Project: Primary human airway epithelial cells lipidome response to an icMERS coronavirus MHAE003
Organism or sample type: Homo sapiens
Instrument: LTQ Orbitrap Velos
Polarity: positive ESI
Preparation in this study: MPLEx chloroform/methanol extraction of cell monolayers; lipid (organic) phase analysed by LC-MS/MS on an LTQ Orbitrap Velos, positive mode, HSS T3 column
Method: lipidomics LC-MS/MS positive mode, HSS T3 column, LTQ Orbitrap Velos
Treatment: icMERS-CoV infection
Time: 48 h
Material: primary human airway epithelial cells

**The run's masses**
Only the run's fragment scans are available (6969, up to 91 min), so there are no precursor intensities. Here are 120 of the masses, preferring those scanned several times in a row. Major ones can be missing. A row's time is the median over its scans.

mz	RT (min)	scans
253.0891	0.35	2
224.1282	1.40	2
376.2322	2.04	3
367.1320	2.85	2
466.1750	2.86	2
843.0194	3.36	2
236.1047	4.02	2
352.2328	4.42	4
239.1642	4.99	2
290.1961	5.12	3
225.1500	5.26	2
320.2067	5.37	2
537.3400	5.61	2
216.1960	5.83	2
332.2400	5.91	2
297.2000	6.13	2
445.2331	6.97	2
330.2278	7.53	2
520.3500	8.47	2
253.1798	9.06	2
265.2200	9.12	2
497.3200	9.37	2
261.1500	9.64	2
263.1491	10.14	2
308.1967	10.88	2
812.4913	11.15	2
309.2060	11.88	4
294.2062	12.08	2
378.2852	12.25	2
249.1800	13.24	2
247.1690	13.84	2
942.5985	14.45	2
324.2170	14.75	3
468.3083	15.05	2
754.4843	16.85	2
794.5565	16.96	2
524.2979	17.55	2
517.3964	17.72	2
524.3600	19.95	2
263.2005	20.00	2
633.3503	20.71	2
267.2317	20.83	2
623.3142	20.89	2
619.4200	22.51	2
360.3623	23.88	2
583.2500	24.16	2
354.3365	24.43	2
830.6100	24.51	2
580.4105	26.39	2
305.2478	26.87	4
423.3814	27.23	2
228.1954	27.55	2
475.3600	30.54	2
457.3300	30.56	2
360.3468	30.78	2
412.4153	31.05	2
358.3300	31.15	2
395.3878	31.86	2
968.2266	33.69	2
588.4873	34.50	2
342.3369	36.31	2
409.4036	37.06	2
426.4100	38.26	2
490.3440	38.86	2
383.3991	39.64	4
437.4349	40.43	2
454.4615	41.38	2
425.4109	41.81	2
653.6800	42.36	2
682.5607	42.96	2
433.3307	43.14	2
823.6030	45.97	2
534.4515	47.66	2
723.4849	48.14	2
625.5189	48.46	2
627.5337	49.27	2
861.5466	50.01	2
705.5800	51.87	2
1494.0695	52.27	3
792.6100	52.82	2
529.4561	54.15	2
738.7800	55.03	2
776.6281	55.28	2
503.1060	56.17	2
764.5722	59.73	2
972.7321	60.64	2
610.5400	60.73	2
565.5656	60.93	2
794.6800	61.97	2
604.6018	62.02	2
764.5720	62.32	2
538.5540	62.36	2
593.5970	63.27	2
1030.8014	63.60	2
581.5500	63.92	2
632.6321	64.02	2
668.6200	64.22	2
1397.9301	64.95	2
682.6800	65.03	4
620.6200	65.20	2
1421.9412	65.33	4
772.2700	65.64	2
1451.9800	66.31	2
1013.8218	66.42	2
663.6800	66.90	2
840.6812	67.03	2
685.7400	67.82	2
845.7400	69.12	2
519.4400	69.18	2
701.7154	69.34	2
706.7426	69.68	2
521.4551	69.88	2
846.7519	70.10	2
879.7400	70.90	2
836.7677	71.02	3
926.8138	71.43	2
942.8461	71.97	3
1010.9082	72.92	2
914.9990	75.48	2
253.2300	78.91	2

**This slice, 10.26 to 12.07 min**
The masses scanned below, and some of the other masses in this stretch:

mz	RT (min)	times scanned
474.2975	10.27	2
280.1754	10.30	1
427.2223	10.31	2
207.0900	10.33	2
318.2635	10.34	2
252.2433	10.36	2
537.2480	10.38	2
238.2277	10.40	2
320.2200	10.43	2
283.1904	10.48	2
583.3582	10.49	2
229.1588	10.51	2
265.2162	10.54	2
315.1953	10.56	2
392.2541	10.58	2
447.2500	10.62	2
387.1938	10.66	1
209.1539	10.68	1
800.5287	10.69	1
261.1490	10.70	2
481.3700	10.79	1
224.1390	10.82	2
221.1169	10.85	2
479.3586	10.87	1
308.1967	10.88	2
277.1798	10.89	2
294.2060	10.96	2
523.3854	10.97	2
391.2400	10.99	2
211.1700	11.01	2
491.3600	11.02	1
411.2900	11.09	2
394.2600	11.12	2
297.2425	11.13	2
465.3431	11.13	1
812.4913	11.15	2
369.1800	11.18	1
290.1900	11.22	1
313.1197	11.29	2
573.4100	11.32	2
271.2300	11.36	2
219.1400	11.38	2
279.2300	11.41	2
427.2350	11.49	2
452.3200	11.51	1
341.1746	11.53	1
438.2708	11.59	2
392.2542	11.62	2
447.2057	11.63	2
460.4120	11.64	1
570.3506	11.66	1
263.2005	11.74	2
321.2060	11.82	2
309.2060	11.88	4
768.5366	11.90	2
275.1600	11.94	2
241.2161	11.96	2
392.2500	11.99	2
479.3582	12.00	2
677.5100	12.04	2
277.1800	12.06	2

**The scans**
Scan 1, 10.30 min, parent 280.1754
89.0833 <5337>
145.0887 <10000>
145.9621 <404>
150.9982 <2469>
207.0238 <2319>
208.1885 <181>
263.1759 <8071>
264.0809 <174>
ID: Best ion formula, uncertain: C12H26NO6+. This ion alone may not settle the call.

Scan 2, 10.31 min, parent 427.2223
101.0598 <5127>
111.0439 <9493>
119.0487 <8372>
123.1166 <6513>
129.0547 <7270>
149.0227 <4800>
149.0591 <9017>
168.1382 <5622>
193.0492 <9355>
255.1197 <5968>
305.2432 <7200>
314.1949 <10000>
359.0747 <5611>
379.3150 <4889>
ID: Low-mass fragments fit 129.0547 C6H9O3+, 123.1166 C9H15+, 101.0598 C5H9O2+.

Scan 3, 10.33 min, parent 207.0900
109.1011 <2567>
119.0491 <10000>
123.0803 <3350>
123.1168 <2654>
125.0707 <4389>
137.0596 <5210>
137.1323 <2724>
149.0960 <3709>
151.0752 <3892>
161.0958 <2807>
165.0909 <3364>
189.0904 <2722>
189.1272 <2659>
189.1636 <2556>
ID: Unknown.

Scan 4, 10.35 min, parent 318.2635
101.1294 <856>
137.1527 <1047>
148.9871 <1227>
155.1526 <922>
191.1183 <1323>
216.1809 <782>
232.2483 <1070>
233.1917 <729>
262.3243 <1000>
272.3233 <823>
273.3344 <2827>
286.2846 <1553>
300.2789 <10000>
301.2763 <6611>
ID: Best ion formula, uncertain: C17H36NO4+. This scan alone may not settle the call. Some main peaks are unassigned, so the spectrum may be mixed.

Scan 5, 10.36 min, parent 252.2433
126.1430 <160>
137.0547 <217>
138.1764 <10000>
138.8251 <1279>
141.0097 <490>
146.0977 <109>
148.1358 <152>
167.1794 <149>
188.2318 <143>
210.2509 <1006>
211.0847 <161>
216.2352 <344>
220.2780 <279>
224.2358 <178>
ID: Composition C15H30N3+; not identified further. This scan alone may not settle the call. Some main peaks are unassigned, so the spectrum may be mixed.

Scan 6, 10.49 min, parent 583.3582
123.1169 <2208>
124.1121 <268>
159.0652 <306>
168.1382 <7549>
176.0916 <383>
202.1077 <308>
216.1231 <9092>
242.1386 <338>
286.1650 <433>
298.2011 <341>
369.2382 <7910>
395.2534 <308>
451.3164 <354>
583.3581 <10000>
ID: Low-mass fragments fit 123.1169 C9H15+. Candidate ion formulas, none certain: C30H51N2O9+ 0.27.

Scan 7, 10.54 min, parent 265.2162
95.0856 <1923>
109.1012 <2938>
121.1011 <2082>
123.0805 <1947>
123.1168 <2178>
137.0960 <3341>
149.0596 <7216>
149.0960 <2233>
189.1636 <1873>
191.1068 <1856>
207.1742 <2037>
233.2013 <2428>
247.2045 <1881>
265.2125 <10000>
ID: Best ion formula, uncertain: C17H29O2+.
Annotated peaks:
247.2045 = C17H27O+
207.1742 = C14H23O+
189.1636 = C14H21+
149.0960 = C10H13O+
137.0960 = C9H13O+
123.1168 = C9H15+
123.0805 = C8H11O+
121.1011 = C9H13+
109.1012 = C8H13+
95.0856 = C7H11+

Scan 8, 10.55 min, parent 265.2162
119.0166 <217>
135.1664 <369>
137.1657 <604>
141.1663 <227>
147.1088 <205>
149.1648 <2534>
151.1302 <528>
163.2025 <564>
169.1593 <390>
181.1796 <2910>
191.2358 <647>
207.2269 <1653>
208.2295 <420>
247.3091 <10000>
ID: Best ion formula, uncertain: C17H29O2+. This scan alone may not settle the call. Some main peaks are unassigned, so the spectrum may be mixed.

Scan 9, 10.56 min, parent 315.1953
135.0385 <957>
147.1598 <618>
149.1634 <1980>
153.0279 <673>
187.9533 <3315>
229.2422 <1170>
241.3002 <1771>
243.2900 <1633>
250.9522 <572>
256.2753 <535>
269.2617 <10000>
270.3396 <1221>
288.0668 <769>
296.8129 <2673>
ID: Composition C20H27O3+; not identified further. This scan alone may not settle the call. Some main peaks are unassigned, so the spectrum may be mixed.

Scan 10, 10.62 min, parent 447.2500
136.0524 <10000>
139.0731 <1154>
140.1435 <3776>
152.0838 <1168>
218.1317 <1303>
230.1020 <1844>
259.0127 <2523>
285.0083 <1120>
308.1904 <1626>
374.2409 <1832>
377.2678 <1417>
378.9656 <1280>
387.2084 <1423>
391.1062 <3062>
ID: Low-mass fragments fit 140.1435 C9H18N+.

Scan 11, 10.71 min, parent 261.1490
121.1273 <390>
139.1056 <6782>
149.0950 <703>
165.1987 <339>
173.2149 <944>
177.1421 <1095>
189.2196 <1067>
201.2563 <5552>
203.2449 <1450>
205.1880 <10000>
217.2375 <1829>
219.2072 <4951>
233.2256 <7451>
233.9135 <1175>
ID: Composition C16H21O3+; not identified further. This scan alone may not settle the call. Some main peaks are unassigned, so the spectrum may be mixed.

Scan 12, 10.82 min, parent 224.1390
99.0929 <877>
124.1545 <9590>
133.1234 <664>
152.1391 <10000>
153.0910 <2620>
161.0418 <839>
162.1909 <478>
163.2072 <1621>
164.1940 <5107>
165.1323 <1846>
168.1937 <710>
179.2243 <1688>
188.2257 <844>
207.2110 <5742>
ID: Composition C11H18N3O2+; not identified further. This scan alone may not settle the call. Some main peaks are unassigned, so the spectrum may be mixed.

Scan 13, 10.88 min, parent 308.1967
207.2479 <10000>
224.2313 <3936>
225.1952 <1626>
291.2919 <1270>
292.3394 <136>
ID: Composition C16H26N3O3+; not identified further. This scan alone may not settle the call. Some main peaks are unassigned, so the spectrum may be mixed.

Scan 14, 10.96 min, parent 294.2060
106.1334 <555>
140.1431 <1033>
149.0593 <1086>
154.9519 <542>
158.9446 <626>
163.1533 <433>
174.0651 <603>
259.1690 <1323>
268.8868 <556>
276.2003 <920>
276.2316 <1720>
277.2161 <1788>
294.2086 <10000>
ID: Neutral losses: H2O + NH3 to 259.1690. Low-mass fragments fit 140.1431 C9H18N+.

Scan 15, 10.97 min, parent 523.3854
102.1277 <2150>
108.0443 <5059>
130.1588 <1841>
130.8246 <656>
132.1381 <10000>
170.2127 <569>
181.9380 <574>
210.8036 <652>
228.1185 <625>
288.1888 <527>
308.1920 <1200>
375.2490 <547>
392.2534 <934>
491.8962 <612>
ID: Low-mass fragments fit 132.1381 C7H18NO+, 130.1588 C8H20N+, 102.1277 C6H16N+.

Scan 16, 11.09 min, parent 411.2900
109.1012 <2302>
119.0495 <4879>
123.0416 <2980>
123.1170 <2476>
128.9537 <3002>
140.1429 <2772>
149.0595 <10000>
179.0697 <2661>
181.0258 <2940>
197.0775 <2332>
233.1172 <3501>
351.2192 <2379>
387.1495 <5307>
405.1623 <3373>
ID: Low-mass fragments fit 140.1429 C9H18N+, 123.1170 C9H15+, 109.1012 C8H13+.

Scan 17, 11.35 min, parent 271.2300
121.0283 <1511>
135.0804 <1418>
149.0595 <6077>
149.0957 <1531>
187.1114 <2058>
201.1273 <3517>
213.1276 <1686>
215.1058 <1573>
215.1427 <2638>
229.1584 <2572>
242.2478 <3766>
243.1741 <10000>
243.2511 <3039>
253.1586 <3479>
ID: Not annotated.

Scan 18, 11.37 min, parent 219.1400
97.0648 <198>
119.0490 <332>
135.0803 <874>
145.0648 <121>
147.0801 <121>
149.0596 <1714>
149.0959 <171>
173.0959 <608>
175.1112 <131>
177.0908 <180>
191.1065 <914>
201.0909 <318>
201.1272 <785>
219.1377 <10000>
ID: C14H19O2+; most likely C14H18O2 as [M+H]+. No structure assigned.
Annotated peaks:
219.1377 = C14H19O2+ precursor
201.1272 = C14H17O+
191.1065 = C12H15O2+
177.0908 = C11H13O2+
175.1112 = C12H15O+
173.0959 = C12H13O+
149.0959 = C10H13O+
149.0596 = C9H9O2+
147.0801 = C10H11O+
145.0648 = C10H9O+
135.0803 = C9H11O+
119.0490 = C8H7O+
97.0648 = C6H9O+

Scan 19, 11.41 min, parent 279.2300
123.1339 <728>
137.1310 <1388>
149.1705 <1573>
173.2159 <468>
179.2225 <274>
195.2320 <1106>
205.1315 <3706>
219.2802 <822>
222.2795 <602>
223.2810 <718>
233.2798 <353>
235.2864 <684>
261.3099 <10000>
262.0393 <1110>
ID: Composition C18H31O2+; not identified further. This scan alone may not settle the call. Some main peaks are unassigned, so the spectrum may be mixed.

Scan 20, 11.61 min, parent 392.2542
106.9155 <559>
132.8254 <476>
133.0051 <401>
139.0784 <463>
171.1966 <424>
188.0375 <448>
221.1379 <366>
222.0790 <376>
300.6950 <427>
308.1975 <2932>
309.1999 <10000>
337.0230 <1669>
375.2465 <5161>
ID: Composition C21H34N3O4+; not identified further. This scan alone may not settle the call. Some main peaks are unassigned, so the spectrum may be mixed.

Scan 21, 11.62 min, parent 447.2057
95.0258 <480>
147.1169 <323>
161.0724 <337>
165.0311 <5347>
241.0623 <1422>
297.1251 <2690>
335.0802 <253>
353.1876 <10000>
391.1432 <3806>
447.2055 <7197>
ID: Neutral losses: C4H8 to 391.1432. Candidate ion formulas, none certain: C21H37O6P2+ 0.41.

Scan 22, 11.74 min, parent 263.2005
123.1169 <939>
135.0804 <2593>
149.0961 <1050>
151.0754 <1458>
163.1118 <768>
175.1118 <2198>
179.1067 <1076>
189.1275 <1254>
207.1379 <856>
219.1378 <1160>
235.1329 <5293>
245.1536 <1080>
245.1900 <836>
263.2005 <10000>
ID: Best ion formula, uncertain: C17H27O2+.
Annotated peaks:
263.2005 = C17H27O2+ precursor
245.1900 = C17H25O+
219.1378 = C14H19O2+
207.1379 = C13H19O2+
189.1275 = C13H17O+
179.1067 = C11H15O2+
175.1118 = C12H15O+
163.1118 = C11H15O+
151.0754 = C9H11O2+
149.0961 = C10H13O+
135.0804 = C9H11O+
123.1169 = C9H15+

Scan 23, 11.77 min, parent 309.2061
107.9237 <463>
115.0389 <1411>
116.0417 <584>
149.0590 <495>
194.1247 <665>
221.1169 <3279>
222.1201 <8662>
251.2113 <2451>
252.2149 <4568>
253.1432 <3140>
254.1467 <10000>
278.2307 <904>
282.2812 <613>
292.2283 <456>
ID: Composition C18H29O4+; not identified further. This scan alone may not settle the call. Some main peaks are unassigned, so the spectrum may be mixed.

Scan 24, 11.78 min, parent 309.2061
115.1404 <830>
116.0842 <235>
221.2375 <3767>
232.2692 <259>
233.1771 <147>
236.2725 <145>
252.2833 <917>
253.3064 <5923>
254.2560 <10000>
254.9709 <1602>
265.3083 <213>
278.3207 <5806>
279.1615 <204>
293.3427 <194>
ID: Composition C18H29O4+; not identified further. This scan alone may not settle the call. Some main peaks are unassigned, so the spectrum may be mixed.

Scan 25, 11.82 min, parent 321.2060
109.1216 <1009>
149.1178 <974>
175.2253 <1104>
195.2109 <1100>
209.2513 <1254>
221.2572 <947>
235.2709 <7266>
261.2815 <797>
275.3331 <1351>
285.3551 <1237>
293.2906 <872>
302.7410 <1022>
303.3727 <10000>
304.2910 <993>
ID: Best ion formula, uncertain: C19H29O4+. This scan alone may not settle the call. Some main peaks are unassigned, so the spectrum may be mixed.

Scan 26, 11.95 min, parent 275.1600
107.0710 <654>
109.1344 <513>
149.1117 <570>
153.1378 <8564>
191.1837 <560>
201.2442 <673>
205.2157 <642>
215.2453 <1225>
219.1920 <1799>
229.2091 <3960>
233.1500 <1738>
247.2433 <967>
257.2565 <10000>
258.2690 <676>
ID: Neutral losses: C2H2O to 233.1500. Low-mass fragments fit 153.1378 C9H17N2+, 107.0710 C4H11O3+.

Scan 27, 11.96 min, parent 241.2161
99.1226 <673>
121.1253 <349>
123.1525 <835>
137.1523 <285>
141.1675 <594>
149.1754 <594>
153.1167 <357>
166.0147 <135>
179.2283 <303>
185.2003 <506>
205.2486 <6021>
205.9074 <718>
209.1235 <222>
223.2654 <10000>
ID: Best ion formula, uncertain: C15H29O2+. This scan alone may not settle the call. Some main peaks are unassigned, so the spectrum may be mixed.

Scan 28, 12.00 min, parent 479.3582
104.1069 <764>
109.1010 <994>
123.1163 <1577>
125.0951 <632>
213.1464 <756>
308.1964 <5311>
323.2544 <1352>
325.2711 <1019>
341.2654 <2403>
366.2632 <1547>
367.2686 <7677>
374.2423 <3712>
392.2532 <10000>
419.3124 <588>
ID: Low-mass fragments fit 123.1163 C9H15+, 109.1010 C8H13+, 104.1069 C5H14NO+. Candidate ion formulas, none certain: C26H47N4O4+ 0.09.

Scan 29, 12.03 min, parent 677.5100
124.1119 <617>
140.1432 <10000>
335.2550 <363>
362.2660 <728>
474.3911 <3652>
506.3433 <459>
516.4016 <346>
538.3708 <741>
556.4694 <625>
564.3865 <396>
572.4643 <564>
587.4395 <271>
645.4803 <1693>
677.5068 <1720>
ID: Best ion formula, uncertain: C37H74O8P+. This scan alone may not settle the call. Some main peaks are unassigned, so the spectrum may be mixed.

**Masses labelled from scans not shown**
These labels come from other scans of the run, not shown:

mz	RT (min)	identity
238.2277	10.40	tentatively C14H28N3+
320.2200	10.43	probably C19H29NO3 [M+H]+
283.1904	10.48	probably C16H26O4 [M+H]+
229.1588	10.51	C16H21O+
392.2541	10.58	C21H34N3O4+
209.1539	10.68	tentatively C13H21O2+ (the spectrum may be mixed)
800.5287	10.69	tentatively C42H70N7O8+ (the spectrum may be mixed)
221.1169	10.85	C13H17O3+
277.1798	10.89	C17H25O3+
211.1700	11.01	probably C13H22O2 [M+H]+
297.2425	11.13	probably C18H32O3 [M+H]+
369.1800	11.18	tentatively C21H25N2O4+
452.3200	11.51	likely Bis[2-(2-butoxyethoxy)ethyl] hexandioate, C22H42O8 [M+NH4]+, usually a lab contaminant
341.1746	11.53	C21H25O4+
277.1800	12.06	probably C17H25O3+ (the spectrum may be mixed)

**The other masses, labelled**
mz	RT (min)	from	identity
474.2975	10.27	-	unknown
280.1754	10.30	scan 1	tentatively C12H26NO6+
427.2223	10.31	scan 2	unknown
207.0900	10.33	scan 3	unknown
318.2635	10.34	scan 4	tentatively C17H36NO4+ (the spectrum may be mixed)
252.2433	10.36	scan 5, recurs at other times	probably C15H30N3+ (the spectrum may be mixed) (perhaps background, or a peak's tail)
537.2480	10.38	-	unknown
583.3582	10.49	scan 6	unknown
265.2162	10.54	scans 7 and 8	tentatively C17H29O2+
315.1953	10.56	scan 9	probably C20H27O3+ (the spectrum may be mixed)
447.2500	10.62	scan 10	unknown
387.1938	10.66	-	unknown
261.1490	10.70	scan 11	probably C16H21O3+ (the spectrum may be mixed)
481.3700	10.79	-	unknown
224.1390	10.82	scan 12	probably C11H18N3O2+ (the spectrum may be mixed)
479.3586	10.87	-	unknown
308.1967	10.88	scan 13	probably C16H26N3O3+ (the spectrum may be mixed)
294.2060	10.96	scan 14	unknown
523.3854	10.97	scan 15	unknown
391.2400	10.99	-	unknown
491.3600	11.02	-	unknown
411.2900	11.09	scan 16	unknown
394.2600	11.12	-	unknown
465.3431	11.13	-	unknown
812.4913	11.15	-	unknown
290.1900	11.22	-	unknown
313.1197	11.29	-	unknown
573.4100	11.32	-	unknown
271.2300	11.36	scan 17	unknown
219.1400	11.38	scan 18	probably C14H18O2 [M+H]+
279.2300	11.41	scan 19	probably C18H31O2+ (the spectrum may be mixed)
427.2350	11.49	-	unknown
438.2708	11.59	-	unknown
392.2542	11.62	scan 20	probably C21H34N3O4+ (the spectrum may be mixed)
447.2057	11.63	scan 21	unknown
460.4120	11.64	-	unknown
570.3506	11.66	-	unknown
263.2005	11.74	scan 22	tentatively C17H27O2+
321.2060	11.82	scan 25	tentatively C19H29O4+ (the spectrum may be mixed)
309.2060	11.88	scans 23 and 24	probably C18H29O4+ (the spectrum may be mixed)
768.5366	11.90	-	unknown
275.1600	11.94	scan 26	unknown
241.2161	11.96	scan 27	tentatively C15H29O2+ (the spectrum may be mixed)
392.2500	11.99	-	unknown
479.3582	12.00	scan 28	unknown
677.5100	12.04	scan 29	tentatively C37H74O8P+ (the spectrum may be mixed)